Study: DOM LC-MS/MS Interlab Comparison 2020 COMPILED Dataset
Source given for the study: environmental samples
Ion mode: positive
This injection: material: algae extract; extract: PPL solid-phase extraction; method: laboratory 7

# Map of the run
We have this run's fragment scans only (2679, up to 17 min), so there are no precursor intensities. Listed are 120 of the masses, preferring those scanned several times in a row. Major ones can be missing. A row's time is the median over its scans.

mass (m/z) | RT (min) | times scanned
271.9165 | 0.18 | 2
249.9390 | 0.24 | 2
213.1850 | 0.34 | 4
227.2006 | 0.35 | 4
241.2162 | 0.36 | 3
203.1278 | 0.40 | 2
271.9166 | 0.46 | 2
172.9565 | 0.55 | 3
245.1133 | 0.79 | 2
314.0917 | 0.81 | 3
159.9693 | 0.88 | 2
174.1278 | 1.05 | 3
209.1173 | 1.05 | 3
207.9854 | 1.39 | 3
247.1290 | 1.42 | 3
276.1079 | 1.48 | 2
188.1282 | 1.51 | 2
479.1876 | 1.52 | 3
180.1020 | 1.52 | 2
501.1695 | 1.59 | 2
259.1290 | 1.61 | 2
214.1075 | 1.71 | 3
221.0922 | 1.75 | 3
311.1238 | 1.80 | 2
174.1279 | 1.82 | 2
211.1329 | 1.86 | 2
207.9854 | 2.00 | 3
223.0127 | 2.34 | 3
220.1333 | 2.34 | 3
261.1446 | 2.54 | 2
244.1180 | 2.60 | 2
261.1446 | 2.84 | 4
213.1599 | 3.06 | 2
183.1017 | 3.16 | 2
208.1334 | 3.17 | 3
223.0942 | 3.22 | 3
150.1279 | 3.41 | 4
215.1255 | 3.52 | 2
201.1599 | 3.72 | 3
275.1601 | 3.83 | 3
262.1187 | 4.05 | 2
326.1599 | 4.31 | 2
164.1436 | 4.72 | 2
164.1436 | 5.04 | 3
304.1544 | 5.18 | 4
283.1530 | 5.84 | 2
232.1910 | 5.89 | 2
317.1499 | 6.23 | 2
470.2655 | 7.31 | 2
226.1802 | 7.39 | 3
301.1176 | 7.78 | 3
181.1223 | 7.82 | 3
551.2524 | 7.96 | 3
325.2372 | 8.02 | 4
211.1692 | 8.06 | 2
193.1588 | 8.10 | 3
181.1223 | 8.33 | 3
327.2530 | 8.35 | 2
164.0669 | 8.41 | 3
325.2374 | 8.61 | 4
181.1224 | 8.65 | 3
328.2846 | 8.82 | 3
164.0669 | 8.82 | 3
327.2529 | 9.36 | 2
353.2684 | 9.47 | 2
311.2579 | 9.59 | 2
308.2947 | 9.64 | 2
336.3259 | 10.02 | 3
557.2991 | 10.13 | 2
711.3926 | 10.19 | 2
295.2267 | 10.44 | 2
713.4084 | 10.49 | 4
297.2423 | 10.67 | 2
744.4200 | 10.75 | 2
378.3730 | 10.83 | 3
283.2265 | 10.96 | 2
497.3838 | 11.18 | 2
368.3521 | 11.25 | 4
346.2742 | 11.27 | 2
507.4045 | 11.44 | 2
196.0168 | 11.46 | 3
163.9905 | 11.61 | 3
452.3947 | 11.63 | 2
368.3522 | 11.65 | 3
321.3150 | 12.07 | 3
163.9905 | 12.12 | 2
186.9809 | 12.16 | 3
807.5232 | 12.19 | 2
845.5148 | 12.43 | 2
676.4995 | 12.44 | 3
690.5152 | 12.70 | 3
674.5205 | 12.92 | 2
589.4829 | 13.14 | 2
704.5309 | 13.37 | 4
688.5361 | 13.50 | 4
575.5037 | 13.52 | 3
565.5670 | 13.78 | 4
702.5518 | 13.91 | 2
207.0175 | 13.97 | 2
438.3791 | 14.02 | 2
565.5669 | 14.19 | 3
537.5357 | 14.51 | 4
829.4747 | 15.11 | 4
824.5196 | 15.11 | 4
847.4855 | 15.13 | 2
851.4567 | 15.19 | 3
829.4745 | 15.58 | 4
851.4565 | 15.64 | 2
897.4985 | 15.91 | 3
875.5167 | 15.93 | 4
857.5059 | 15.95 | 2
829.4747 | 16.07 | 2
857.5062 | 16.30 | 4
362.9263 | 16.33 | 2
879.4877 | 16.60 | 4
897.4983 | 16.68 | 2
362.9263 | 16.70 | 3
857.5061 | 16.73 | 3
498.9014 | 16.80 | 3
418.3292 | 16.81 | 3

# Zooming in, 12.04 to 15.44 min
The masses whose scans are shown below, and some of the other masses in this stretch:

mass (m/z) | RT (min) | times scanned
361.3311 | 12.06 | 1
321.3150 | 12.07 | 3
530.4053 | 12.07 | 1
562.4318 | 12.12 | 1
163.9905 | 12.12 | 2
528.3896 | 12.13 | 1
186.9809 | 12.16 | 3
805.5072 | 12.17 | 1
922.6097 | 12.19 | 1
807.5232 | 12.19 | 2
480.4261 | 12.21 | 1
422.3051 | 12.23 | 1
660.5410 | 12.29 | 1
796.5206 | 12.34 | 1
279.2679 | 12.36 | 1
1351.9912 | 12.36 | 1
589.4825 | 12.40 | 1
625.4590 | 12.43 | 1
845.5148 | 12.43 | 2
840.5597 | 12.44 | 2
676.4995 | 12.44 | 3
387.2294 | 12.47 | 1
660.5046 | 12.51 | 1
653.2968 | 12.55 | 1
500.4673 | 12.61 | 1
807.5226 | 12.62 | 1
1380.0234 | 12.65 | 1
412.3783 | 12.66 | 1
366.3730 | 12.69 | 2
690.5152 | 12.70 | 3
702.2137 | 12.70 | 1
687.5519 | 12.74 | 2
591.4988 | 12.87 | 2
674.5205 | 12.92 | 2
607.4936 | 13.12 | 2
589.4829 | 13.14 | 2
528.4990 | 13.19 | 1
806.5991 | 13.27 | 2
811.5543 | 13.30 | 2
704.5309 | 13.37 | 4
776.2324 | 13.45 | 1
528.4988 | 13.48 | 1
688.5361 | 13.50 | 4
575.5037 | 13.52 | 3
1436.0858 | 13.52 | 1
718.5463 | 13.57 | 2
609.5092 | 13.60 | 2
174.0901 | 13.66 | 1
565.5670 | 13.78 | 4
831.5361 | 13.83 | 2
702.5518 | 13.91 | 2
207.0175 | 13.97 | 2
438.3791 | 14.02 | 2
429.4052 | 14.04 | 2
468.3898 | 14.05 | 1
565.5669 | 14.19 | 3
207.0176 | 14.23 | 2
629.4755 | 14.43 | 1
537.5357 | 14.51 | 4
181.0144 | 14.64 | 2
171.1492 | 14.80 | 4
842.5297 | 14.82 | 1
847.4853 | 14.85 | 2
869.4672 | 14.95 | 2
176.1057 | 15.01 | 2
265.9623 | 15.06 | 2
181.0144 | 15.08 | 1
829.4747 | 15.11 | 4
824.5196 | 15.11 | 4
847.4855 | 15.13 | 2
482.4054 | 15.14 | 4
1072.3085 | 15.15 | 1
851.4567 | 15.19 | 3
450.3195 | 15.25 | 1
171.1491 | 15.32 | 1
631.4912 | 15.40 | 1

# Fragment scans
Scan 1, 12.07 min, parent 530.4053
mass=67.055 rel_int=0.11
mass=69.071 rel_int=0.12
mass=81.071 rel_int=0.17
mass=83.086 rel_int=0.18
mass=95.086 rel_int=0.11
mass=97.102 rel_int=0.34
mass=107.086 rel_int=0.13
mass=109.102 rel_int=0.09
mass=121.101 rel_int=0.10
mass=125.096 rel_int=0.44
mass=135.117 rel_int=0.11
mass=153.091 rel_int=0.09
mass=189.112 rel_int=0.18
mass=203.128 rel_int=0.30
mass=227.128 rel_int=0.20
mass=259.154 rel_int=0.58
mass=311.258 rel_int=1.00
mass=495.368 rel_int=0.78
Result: Likely formula C29H52O7 ([M+NH4]+, ion C29H56NO7+). Class: Glycerolipids.
Peak formulas, by exact mass:
- m/z 67.055 C5H7+
- m/z 69.071 C5H9+
- m/z 81.071 C6H9+
- m/z 83.086 C6H11+
- m/z 95.086 C7H11+
- m/z 97.102 C7H13+
- m/z 107.086 C8H11+
- m/z 109.102 C8H13+
- m/z 121.101 C9H13+
- m/z 125.096 C8H13O+
- m/z 135.117 C10H15+
- m/z 153.091 C9H13O2+
- m/z 189.112 C9H17O4+
- m/z 203.128 C10H19O4+
- m/z 227.128 C12H19O4+
- m/z 259.154 C13H23O5+
- m/z 311.258 C19H35O3+
- m/z 495.368 C29H51O6+

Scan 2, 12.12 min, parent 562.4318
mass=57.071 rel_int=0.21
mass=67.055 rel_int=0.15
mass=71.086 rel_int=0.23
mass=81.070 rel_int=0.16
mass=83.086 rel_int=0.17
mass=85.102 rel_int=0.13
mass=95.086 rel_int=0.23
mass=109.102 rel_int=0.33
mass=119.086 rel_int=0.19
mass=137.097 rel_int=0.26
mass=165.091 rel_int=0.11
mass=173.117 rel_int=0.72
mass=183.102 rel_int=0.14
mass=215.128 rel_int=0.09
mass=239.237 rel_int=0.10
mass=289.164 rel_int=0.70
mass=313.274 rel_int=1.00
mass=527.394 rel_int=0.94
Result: Likely formula C30H56O8 ([M+NH4]+, ion C30H60NO8+).
Peak formulas, by exact mass:
- m/z 57.071 C4H9+
- m/z 67.055 C5H7+
- m/z 71.086 C5H11+
- m/z 81.070 C6H9+
- m/z 83.086 C6H11+
- m/z 85.102 C6H13+
- m/z 95.086 C7H11+
- m/z 109.102 C8H13+
- m/z 119.086 C9H11+
- m/z 137.097 C9H13O+
- m/z 165.091 C10H13O2+
- m/z 173.117 C9H17O3+
- m/z 183.102 C10H15O3+
- m/z 215.128 C11H19O4+
- m/z 239.237 C16H31O+
- m/z 289.164 C14H25O6+
- m/z 527.394 C30H55O7+

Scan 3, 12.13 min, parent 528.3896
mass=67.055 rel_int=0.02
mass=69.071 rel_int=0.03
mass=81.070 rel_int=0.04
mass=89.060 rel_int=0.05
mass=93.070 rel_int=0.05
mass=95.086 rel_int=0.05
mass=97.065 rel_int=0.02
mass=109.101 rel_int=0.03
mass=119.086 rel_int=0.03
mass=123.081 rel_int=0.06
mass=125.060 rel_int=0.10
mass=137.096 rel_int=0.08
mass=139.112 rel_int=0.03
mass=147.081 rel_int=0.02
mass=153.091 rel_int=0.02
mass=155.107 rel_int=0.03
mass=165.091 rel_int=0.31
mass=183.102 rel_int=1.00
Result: Likely formula C29H50O7 ([M+NH4]+, ion C29H54NO7+).
Peak formulas, by exact mass:
- m/z 93.070 C7H9+
- m/z 95.086 C7H11+
- m/z 123.081 C8H11O+
- m/z 125.060 C7H9O2+
- m/z 137.096 C9H13O+
- m/z 165.091 C10H13O2+
- m/z 183.102 C10H15O3+

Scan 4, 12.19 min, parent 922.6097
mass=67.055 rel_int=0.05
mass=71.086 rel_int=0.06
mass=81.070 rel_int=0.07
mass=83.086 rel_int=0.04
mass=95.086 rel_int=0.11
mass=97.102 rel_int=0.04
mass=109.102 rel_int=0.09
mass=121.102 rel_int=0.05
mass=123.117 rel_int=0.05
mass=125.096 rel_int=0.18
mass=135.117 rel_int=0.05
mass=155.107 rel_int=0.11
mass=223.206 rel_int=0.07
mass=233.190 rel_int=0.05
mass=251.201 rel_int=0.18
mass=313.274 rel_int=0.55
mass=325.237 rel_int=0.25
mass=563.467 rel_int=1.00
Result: By mass alone: 155.107 C9H15O2+, 125.096 C8H13O+, 121.102 C9H13+, 109.102 C8H13+, 95.086 C7H11+, 81.070 C6H9+, 71.086 C5H11+, 67.055 C5H7+.

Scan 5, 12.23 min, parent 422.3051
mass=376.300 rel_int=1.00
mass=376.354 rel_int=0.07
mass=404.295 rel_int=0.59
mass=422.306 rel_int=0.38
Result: The ion is C28H40NO2+.
Peak formulas, by exact mass:
- m/z 376.300 C27H38N+
- m/z 404.295 C28H38NO+
- m/z 422.306 C28H40NO2+ (precursor)

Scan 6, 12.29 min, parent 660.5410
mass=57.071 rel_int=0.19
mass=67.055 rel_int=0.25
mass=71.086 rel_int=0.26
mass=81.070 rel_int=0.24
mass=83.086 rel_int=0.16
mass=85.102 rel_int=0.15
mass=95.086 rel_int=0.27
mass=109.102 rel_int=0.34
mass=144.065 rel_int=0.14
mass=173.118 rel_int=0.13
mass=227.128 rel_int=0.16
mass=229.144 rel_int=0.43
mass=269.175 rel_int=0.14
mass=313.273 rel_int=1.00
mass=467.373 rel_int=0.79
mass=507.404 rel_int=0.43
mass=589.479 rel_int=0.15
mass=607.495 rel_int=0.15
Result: The ion is C37H74NO8+.
Peak formulas, by exact mass:
- m/z 57.071 C4H9+
- m/z 67.055 C5H7+
- m/z 71.086 C5H11+
- m/z 81.070 C6H9+
- m/z 83.086 C6H11+
- m/z 85.102 C6H13+
- m/z 95.086 C7H11+
- m/z 109.102 C8H13+
- m/z 173.118 C9H17O3+
- m/z 227.128 C12H19O4+
- m/z 229.144 C12H21O4+
- m/z 269.175 C15H25O4+
- m/z 607.495 C37H67O6+

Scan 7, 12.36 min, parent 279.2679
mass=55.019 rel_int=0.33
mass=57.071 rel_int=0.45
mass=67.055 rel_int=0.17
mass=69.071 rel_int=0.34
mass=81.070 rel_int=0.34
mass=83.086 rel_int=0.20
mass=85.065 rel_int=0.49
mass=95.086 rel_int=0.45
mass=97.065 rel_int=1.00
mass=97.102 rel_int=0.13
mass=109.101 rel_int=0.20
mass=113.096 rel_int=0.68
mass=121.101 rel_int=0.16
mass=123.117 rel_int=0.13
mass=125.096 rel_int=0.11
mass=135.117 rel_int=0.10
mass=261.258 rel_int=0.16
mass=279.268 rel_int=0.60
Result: The ion is C19H35O+.
Peak formulas, by exact mass:
- m/z 55.019 C3H3O+
- m/z 57.071 C4H9+
- m/z 67.055 C5H7+
- m/z 69.071 C5H9+
- m/z 81.070 C6H9+
- m/z 83.086 C6H11+
- m/z 85.065 C5H9O+
- m/z 95.086 C7H11+
- m/z 97.065 C6H9O+
- m/z 97.102 C7H13+
- m/z 109.101 C8H13+
- m/z 113.096 C7H13O+
- m/z 121.101 C9H13+
- m/z 123.117 C9H15+
- m/z 125.096 C8H13O+
- m/z 135.117 C10H15+
- m/z 261.258 C19H33+
- m/z 279.268 C19H35O+ (precursor)

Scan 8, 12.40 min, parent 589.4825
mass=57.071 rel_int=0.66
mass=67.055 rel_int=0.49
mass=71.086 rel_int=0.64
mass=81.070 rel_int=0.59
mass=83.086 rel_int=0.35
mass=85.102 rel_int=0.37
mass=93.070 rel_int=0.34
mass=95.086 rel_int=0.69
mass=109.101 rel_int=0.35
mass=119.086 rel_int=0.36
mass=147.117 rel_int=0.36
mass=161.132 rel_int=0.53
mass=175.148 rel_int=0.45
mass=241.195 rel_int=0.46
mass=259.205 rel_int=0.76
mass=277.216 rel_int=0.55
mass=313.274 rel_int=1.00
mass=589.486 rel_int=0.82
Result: Likely formula C37H64O5 ([M+H]+, ion C37H65O5+). This scan alone may not settle the call.
Peak formulas, by exact mass:
- m/z 57.071 C4H9+
- m/z 67.055 C5H7+
- m/z 71.086 C5H11+
- m/z 81.070 C6H9+
- m/z 83.086 C6H11+
- m/z 85.102 C6H13+
- m/z 93.070 C7H9+
- m/z 95.086 C7H11+
- m/z 109.101 C8H13+
- m/z 119.086 C9H11+
- m/z 147.117 C11H15+
- m/z 161.132 C12H17+
- m/z 175.148 C13H19+
- m/z 241.195 C18H25+
- m/z 259.205 C18H27O+
- m/z 313.274 C19H37O3+
- m/z 589.486 C37H65O5+ (precursor)

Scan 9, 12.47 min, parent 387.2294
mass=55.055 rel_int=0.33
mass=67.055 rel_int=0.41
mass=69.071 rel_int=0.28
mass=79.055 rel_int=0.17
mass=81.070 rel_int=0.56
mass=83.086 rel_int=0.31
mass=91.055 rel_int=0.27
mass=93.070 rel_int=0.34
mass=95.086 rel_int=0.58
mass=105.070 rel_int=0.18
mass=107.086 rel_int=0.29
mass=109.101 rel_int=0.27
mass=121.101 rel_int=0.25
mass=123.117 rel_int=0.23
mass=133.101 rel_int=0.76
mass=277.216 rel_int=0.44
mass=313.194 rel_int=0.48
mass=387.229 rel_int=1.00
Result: The ion is best explained as C22H36KO3+.
Peak formulas, by exact mass:
- m/z 55.055 C4H7+
- m/z 67.055 C5H7+
- m/z 69.071 C5H9+
- m/z 79.055 C6H7+
- m/z 81.070 C6H9+
- m/z 83.086 C6H11+
- m/z 91.055 C7H7+
- m/z 93.070 C7H9+
- m/z 95.086 C7H11+
- m/z 105.070 C8H9+
- m/z 107.086 C8H11+
- m/z 109.101 C8H13+
- m/z 121.101 C9H13+
- m/z 123.117 C9H15+
- m/z 133.101 C10H13+
- m/z 277.216 C18H29O2+
- m/z 313.194 C19H30KO+
- m/z 387.229 C22H36KO3+ (precursor)

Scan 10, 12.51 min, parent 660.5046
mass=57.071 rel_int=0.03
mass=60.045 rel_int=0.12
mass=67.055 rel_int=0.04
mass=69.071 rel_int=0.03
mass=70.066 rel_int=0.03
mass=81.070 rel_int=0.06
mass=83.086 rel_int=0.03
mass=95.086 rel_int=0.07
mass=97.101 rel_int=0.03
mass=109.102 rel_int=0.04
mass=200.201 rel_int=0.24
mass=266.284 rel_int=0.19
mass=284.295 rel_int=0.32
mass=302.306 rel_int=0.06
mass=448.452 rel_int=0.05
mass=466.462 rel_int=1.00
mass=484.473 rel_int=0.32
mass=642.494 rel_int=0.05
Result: Likely formula C36H69NO9 ([M+H]+, ion C36H70NO9+).
Candidates for C36H69NO9 [M+H]+, with the chance of each:
- CCCCCCCCCCCCCCCC(O)C(COC1OC(C(=O)O)C(O)C(O)C1O)NC(=O)CCCCCCCCCCC (in silico): 0.20
- not listed: 0.80
Peak formulas, by exact mass:
- m/z 60.045 C2H6NO+
- m/z 81.070 C6H9+
- m/z 95.086 C7H11+
- m/z 200.201 C12H26NO+
- m/z 266.284 C18H36N+
- m/z 284.295 C18H38NO+
- m/z 302.306 C18H40NO2+
- m/z 448.452 C30H58NO+
- m/z 466.462 C30H60NO2+
- m/z 484.473 C30H62NO3+
- m/z 642.494 C36H68NO8+

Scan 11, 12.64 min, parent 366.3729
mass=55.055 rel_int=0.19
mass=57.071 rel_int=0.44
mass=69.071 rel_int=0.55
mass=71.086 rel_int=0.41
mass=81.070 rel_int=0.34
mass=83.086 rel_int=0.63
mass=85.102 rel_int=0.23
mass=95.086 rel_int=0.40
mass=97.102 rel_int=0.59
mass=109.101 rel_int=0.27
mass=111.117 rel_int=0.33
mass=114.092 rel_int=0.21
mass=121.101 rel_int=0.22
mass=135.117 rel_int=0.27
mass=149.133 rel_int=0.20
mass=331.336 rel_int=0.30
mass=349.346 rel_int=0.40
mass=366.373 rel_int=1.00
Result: The ion is C24H48NO+.
Peak formulas, by exact mass:
- m/z 55.055 C4H7+
- m/z 57.071 C4H9+
- m/z 69.071 C5H9+
- m/z 71.086 C5H11+
- m/z 81.070 C6H9+
- m/z 83.086 C6H11+
- m/z 85.102 C6H13+
- m/z 95.086 C7H11+
- m/z 97.102 C7H13+
- m/z 109.101 C8H13+
- m/z 111.117 C8H15+
- m/z 114.092 C6H12NO+
- m/z 121.101 C9H13+
- m/z 135.117 C10H15+
- m/z 149.133 C11H17+
- m/z 331.336 C24H43+
- m/z 366.373 C24H48NO+ (precursor)

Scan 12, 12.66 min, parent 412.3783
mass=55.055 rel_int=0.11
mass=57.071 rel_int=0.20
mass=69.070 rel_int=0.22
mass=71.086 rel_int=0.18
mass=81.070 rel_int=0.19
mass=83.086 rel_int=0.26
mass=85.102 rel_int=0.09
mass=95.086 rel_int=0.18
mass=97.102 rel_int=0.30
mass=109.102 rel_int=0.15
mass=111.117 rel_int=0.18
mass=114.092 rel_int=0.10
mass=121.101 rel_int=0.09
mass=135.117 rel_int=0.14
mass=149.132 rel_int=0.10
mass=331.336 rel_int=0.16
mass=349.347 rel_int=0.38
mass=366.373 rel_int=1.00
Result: Likely formula C25H49NO3 ([M+H]+, ion C25H50NO3+).
Candidates for C25H49NO3 [M+H]+, with the chance of each:
- 25-amino-25-oxopentacosanoic acid, NC(=O)CCCCCCCCCCCCCCCCCCCCCCCC(=O)O: 0.10
- not listed: 0.90
Peak formulas, by exact mass:
- m/z 55.055 C4H7+
- m/z 57.071 C4H9+
- m/z 69.070 C5H9+
- m/z 71.086 C5H11+
- m/z 81.070 C6H9+
- m/z 83.086 C6H11+
- m/z 85.102 C6H13+
- m/z 95.086 C7H11+
- m/z 97.102 C7H13+
- m/z 109.102 C8H13+
- m/z 111.117 C8H15+
- m/z 114.092 C6H12NO+
- m/z 121.101 C9H13+
- m/z 135.117 C10H15+
- m/z 149.132 C11H17+
- m/z 331.336 C24H43+
- m/z 349.347 C24H45O+
- m/z 366.373 C24H48NO+

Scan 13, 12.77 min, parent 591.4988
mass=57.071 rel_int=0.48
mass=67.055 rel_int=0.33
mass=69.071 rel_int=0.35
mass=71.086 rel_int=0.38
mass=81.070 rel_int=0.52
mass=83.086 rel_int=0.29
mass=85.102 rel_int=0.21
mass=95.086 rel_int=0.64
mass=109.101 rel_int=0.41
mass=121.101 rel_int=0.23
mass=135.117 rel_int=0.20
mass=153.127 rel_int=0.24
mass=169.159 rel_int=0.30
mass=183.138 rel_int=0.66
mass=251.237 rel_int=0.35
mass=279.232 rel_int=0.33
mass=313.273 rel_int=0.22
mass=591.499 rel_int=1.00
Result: Best ion formula, uncertain: C37H67O5+.
Peak formulas, by exact mass:
- m/z 57.071 C4H9+
- m/z 67.055 C5H7+
- m/z 69.071 C5H9+
- m/z 71.086 C5H11+
- m/z 81.070 C6H9+
- m/z 83.086 C6H11+
- m/z 85.102 C6H13+
- m/z 95.086 C7H11+
- m/z 109.101 C8H13+
- m/z 121.101 C9H13+
- m/z 135.117 C10H15+
- m/z 153.127 C10H17O+
- m/z 169.159 C11H21O+
- m/z 183.138 C11H19O2+
- m/z 251.237 C17H31O+
- m/z 591.499 C37H67O5+ (precursor)

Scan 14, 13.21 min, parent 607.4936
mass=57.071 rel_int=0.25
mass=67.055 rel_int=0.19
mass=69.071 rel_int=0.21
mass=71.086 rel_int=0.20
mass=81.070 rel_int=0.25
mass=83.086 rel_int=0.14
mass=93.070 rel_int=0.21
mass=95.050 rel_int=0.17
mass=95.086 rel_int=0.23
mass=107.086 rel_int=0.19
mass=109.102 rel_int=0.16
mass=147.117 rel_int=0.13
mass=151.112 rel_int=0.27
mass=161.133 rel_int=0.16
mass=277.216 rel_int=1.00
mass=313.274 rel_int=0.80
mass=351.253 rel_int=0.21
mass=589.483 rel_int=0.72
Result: Best ion formula, uncertain: C37H67O6+.
Peak formulas, by exact mass:
- m/z 57.071 C4H9+
- m/z 67.055 C5H7+
- m/z 69.071 C5H9+
- m/z 71.086 C5H11+
- m/z 81.070 C6H9+
- m/z 83.086 C6H11+
- m/z 93.070 C7H9+
- m/z 95.050 C6H7O+
- m/z 95.086 C7H11+
- m/z 107.086 C8H11+
- m/z 109.102 C8H13+
- m/z 147.117 C11H15+
- m/z 151.112 C10H15O+
- m/z 161.133 C12H17+
- m/z 277.216 C18H29O2+
- m/z 313.274 C19H37O3+
- m/z 351.253 C21H35O4+
- m/z 589.483 C37H65O5+

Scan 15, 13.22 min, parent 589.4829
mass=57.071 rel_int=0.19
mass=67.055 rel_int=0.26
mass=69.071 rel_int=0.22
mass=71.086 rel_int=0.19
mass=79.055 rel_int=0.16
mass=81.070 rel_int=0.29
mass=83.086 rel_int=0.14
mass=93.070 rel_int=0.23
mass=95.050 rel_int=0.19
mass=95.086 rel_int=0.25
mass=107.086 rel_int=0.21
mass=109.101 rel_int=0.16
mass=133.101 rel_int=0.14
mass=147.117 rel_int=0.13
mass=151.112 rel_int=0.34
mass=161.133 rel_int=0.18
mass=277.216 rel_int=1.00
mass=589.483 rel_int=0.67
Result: The ion is C37H65O5+. Another ion of the same compound would help confirm this.
Peak formulas, by exact mass:
- m/z 57.071 C4H9+
- m/z 67.055 C5H7+
- m/z 69.071 C5H9+
- m/z 71.086 C5H11+
- m/z 79.055 C6H7+
- m/z 81.070 C6H9+
- m/z 83.086 C6H11+
- m/z 93.070 C7H9+
- m/z 95.050 C6H7O+
- m/z 95.086 C7H11+
- m/z 107.086 C8H11+
- m/z 109.101 C8H13+
- m/z 133.101 C10H13+
- m/z 147.117 C11H15+
- m/z 151.112 C10H15O+
- m/z 161.133 C12H17+
- m/z 277.216 C18H29O2+
- m/z 589.483 C37H65O5+ (precursor)

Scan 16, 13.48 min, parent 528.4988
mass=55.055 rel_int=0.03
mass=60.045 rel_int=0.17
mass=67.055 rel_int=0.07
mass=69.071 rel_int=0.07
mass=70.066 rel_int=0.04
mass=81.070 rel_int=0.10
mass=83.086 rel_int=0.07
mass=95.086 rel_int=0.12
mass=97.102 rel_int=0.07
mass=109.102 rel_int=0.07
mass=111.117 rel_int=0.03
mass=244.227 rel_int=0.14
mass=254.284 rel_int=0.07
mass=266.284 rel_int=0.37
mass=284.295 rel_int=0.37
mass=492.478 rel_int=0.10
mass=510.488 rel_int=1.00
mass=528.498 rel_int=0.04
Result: The ion is C32H66NO4+.
Peak formulas, by exact mass:
- m/z 60.045 C2H6NO+
- m/z 67.055 C5H7+
- m/z 69.071 C5H9+
- m/z 70.066 C4H8N+
- m/z 81.070 C6H9+
- m/z 83.086 C6H11+
- m/z 95.086 C7H11+
- m/z 97.102 C7H13+
- m/z 109.102 C8H13+
- m/z 244.227 C14H30NO2+
- m/z 254.284 C17H36N+
- m/z 266.284 C18H36N+
- m/z 284.295 C18H38NO+
- m/z 492.478 C32H62NO2+
- m/z 510.488 C32H64NO3+
- m/z 528.498 C32H66NO4+ (precursor)

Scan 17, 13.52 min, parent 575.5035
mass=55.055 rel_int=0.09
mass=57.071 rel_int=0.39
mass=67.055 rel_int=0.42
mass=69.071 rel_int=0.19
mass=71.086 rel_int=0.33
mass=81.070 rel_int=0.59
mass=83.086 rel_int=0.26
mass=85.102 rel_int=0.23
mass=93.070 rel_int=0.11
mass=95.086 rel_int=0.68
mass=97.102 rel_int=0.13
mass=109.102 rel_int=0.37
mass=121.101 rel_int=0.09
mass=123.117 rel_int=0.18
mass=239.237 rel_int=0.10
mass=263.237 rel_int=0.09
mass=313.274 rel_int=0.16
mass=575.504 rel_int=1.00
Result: Likely formula C37H68O5 ([M+H-H2O]+, ion C37H67O4+). Class: Glycerolipids.
Peak formulas, by exact mass:
- m/z 55.055 C4H7+
- m/z 57.071 C4H9+
- m/z 67.055 C5H7+
- m/z 69.071 C5H9+
- m/z 71.086 C5H11+
- m/z 81.070 C6H9+
- m/z 83.086 C6H11+
- m/z 85.102 C6H13+
- m/z 93.070 C7H9+
- m/z 95.086 C7H11+
- m/z 97.102 C7H13+
- m/z 109.102 C8H13+
- m/z 121.101 C9H13+
- m/z 123.117 C9H15+
- m/z 239.237 C16H31O+
- m/z 263.237 C18H31O+
- m/z 313.274 C19H37O3+
- m/z 575.504 C37H67O4+ (precursor)

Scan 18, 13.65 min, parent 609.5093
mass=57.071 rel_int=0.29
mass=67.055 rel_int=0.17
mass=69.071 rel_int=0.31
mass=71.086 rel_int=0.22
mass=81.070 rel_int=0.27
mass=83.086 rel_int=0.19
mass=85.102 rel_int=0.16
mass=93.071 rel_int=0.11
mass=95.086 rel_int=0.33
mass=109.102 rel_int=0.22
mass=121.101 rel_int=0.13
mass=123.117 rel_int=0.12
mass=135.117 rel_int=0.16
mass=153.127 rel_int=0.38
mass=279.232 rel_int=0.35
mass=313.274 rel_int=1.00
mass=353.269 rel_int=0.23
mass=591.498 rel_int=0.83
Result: Likely formula C37H68O6 ([M+H]+, ion C37H69O6+). Class: Glycerolipids.
Peak formulas, by exact mass:
- m/z 57.071 C4H9+
- m/z 67.055 C5H7+
- m/z 69.071 C5H9+
- m/z 71.086 C5H11+
- m/z 81.070 C6H9+
- m/z 83.086 C6H11+
- m/z 85.102 C6H13+
- m/z 93.071 C7H9+
- m/z 95.086 C7H11+
- m/z 109.102 C8H13+
- m/z 121.101 C9H13+
- m/z 123.117 C9H15+
- m/z 135.117 C10H15+
- m/z 153.127 C10H17O+
- m/z 279.232 C18H31O2+
- m/z 313.274 C19H37O3+
- m/z 353.269 C21H37O4+
- m/z 591.498 C37H67O5+

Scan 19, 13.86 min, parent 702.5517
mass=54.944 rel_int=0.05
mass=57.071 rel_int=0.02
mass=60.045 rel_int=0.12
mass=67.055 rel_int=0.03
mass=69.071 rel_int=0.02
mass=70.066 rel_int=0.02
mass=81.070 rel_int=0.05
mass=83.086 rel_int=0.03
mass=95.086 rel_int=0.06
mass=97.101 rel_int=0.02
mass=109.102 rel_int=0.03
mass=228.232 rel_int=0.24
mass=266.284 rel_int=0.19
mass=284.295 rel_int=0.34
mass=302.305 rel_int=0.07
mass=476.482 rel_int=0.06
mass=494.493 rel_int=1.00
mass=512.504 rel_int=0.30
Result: Likely formula C39H75NO9 ([M+H]+, ion C39H76NO9+).
Peak formulas, by exact mass:
- m/z 60.045 C2H6NO+
- m/z 81.070 C6H9+
- m/z 95.086 C7H11+
- m/z 228.232 C14H30NO+
- m/z 266.284 C18H36N+
- m/z 284.295 C18H38NO+
- m/z 494.493 C32H64NO2+
- m/z 512.504 C32H66NO3+

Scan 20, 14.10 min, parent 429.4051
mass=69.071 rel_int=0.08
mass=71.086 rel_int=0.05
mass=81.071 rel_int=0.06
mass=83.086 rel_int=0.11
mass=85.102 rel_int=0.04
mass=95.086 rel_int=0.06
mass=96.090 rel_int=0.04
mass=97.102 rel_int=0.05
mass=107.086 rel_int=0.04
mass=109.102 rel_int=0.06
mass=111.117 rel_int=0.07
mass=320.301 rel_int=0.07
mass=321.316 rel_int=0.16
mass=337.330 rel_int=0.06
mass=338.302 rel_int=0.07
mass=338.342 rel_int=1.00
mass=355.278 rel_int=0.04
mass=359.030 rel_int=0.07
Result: The ion is C25H53N2O3+.
Peak formulas, by exact mass:
- m/z 69.071 C5H9+
- m/z 71.086 C5H11+
- m/z 81.071 C6H9+
- m/z 83.086 C6H11+
- m/z 95.086 C7H11+
- m/z 97.102 C7H13+
- m/z 109.102 C8H13+
- m/z 111.117 C8H15+
- m/z 321.316 C22H41O+
- m/z 338.342 C22H44NO+

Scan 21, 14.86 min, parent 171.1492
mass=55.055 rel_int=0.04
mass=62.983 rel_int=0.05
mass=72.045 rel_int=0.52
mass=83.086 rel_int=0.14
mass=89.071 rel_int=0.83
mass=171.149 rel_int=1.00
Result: Likely formula C9H18N2O ([M+H]+, ion C9H19N2O+).
Candidates for C9H18N2O [M+H]+, with the chance of each:
- 3-Cyclohexyl-1,1-dimethylurea, CN(C)C(=O)NC1CCCCC1: 0.28
- not listed: 0.72
Peak formulas, by exact mass:
- m/z 55.055 C4H7+
- m/z 72.045 C3H6NO+
- m/z 83.086 C6H11+
- m/z 89.071 C3H9N2O+
- m/z 171.149 C9H19N2O+ (precursor)

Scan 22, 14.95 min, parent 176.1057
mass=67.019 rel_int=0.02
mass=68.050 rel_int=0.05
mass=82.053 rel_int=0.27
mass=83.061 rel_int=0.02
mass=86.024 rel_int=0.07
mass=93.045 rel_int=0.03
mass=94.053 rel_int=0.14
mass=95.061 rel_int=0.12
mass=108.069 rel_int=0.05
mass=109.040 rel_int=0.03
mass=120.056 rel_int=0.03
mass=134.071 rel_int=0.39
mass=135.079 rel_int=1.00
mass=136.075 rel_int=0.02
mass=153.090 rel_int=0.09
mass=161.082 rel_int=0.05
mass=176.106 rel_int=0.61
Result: By mass alone: 161.082 C8H9N4+, 134.071 C7H8N3+.

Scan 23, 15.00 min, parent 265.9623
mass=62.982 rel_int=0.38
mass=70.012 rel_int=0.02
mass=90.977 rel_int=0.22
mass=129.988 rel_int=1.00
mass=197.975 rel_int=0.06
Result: Likely inorganic or metal-containing ion.

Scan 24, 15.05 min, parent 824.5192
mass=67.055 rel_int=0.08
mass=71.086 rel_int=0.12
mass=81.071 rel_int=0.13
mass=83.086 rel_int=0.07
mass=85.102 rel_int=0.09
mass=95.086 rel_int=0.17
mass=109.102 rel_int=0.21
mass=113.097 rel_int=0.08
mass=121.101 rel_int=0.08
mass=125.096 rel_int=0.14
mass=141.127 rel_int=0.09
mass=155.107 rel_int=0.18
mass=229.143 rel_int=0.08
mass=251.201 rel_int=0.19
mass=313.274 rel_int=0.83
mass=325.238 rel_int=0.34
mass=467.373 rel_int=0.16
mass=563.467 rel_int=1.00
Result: By mass alone: 155.107 C9H15O2+, 141.127 C9H17O+, 125.096 C8H13O+, 121.101 C9H13+, 113.097 C7H13O+, 109.102 C8H13+, 95.086 C7H11+, 85.102 C6H13+, 83.086 C6H11+, 81.071 C6H9+, 71.086 C5H11+, 67.055 C5H7+.

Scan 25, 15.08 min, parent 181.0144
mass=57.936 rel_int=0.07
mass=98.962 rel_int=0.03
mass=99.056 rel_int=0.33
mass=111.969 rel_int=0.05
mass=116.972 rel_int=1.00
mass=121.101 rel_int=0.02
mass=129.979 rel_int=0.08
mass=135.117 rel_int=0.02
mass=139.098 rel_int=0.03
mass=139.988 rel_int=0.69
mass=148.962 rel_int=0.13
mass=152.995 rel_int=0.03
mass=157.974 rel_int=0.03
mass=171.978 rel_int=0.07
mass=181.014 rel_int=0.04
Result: Likely inorganic or metal-containing ion.

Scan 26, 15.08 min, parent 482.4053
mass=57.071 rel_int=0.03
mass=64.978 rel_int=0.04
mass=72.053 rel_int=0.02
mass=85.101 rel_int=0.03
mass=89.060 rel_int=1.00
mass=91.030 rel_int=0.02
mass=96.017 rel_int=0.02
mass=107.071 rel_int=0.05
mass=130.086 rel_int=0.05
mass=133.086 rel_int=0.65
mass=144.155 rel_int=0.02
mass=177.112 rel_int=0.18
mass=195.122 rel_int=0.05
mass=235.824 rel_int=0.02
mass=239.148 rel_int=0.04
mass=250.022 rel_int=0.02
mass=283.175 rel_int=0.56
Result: Likely formula C25H52O7 ([M+NH4]+, ion C25H56NO7+).
Candidates for C25H52O7 [M+NH4]+, with the chance of each:
- CCCCCCCCCCCCCOCCOCCOCCOCCOCCOCCO: 0.27
- CCCCCCCCCCCC(C)OCCOCCOCCOCCOCCOCCO (in silico): 0.08
- not listed: 0.65
Peak formulas, by exact mass:
- m/z 107.071 C4H11O3+
- m/z 283.175 C12H27O7+

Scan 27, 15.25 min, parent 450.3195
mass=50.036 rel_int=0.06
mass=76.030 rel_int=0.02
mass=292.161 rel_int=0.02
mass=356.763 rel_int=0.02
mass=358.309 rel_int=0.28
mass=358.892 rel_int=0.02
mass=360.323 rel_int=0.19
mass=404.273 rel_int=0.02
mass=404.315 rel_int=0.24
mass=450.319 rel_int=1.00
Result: Best ion formula, uncertain: C24H45NNaO5+.
Peak formulas, by exact mass:
- m/z 358.309 C22H41NNaO+
- m/z 404.315 C23H43NNaO3+
- m/z 450.319 C24H45NNaO5+ (precursor)

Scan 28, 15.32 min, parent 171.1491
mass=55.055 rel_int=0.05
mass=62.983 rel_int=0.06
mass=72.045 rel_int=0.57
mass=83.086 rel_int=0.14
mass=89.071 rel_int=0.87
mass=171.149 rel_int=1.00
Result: Likely formula C9H18N2O ([M+H]+, ion C9H19N2O+).
Candidates for C9H18N2O [M+H]+, with the chance of each:
- 3-Cyclohexyl-1,1-dimethylurea, CN(C)C(=O)NC1CCCCC1: 0.28
- not listed: 0.72
Peak formulas, by exact mass:
- m/z 55.055 C4H7+
- m/z 72.045 C3H6NO+
- m/z 83.086 C6H11+
- m/z 89.071 C3H9N2O+
- m/z 171.149 C9H19N2O+ (precursor)

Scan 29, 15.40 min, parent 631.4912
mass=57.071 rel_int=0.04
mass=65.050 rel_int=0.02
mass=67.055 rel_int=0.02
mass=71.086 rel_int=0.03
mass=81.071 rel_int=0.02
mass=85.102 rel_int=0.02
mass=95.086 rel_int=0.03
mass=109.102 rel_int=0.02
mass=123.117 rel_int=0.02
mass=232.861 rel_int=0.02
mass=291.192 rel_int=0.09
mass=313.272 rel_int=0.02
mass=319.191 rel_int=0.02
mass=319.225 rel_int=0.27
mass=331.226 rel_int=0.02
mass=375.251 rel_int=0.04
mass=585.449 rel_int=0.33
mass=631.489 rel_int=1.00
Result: Best ion formula, uncertain: C37H68NaO6+.
Peak formulas, by exact mass:
- m/z 57.071 C4H9+
- m/z 67.055 C5H7+
- m/z 71.086 C5H11+
- m/z 81.071 C6H9+
- m/z 85.102 C6H13+
- m/z 95.086 C7H11+
- m/z 109.102 C8H13+
- m/z 123.117 C9H15+
- m/z 319.191 C19H27O4+
- m/z 319.225 C18H32NaO3+
- m/z 375.251 C21H36NaO4+
- m/z 585.449 C35H62NaO5+
- m/z 631.489 C37H68NaO6+ (precursor)

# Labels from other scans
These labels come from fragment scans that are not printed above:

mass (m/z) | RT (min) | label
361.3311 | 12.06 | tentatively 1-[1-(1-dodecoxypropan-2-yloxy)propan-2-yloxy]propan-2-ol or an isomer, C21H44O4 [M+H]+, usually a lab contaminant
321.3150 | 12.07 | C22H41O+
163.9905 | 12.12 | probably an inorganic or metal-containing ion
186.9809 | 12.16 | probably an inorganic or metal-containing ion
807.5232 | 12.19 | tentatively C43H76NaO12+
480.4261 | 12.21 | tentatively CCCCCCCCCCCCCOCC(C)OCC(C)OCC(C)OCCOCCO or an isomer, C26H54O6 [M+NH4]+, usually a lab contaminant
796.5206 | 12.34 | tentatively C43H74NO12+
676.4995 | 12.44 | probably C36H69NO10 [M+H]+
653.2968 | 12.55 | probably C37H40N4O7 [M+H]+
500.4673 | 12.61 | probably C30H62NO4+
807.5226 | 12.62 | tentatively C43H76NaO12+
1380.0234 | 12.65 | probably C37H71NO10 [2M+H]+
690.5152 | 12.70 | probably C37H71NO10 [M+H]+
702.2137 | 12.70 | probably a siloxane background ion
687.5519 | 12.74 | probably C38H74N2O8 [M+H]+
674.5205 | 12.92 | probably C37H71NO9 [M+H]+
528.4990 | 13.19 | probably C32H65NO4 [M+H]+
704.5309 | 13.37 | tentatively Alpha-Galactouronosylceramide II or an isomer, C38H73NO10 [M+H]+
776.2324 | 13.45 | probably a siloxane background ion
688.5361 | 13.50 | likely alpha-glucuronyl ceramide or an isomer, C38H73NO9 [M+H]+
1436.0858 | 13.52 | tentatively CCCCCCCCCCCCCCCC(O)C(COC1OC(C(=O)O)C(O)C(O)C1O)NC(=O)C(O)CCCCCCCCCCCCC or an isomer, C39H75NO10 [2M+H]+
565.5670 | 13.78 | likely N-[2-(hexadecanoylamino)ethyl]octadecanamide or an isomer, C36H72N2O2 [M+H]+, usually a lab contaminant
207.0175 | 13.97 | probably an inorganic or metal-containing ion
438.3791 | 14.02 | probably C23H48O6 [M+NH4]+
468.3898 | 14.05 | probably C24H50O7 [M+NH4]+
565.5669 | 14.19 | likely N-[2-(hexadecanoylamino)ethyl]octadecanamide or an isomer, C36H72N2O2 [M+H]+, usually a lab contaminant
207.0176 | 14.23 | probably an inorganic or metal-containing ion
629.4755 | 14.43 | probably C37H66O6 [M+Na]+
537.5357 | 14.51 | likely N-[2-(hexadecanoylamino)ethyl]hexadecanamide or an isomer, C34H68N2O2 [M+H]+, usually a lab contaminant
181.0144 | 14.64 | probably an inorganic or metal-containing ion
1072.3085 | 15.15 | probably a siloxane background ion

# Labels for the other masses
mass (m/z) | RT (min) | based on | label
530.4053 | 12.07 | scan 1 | probably C29H52O7 [M+NH4]+
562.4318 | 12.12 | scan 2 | probably C30H56O8 [M+NH4]+
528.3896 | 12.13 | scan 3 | probably C29H50O7 [M+NH4]+
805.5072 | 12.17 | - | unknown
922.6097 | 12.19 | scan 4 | unknown
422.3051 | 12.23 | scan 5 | C28H40NO2+
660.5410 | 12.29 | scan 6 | C37H74NO8+
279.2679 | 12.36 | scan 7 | C19H35O+
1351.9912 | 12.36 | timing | probably [2M+H]+ of the molecule that gives 676.4995 (C36H69NO10)
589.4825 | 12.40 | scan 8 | probably C37H64O5 [M+H]+
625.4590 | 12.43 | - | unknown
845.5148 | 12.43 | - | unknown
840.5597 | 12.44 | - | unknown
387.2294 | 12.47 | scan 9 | C22H36KO3+
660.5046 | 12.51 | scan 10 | probably C36H69NO9 [M+H]+
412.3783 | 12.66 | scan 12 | probably C25H49NO3 [M+H]+
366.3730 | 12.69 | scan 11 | C24H48NO+
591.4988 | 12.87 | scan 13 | tentatively C37H67O5+
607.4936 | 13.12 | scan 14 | tentatively C37H67O6+
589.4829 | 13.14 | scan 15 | probably C37H65O5+
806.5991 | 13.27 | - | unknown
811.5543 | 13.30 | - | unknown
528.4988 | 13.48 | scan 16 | C32H66NO4+
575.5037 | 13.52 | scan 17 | probably C37H68O5 [M+H-H2O]+
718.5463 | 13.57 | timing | probably [M+H]+ of the molecule that gives 1436.0858 (C39H75NO10)
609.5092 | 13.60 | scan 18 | probably C37H68O6 [M+H]+
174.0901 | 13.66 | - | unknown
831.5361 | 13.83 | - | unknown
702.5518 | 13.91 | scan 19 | probably C39H75NO9 [M+H]+
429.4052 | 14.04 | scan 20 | C25H53N2O3+
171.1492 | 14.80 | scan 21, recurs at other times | probably C9H18N2O [M+H]+ (perhaps background, or a peak's tail)
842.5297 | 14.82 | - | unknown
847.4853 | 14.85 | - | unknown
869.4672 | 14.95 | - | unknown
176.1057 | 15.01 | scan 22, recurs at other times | unknown (perhaps background, or a peak's tail)
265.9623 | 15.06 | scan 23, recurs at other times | probably an inorganic or metal-containing ion (perhaps background, or a peak's tail)
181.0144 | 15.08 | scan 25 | probably an inorganic or metal-containing ion
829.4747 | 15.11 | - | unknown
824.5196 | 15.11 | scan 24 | unknown
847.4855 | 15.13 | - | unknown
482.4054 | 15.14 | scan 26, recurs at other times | probably C25H52O7 [M+NH4]+ (perhaps background, or a peak's tail)
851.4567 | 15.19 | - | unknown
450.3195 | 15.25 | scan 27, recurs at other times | tentatively C24H45NNaO5+ (perhaps background, or a peak's tail)
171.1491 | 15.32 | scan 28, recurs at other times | probably C9H18N2O [M+H]+ (perhaps background, or a peak's tail)
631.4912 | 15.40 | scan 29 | tentatively C37H68NaO6+

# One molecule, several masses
- At 12.44 min, 2 masses probably come from one molecule, C36H69NO10: 676.4995 [M+H]+ and 1351.9912 [2M+H]+.
- At 13.52 min, 2 masses probably come from one molecule, tentatively CCCCCCCCCCCCCCCC(O)C(COC1OC(C(=O)O)C(O)C(O)C1O)NC(=O)C(O)CCCCCCCCCCCCC or an isomer (C39H75NO10): 1436.0858 [2M+H]+ and 718.5463 [M+H]+.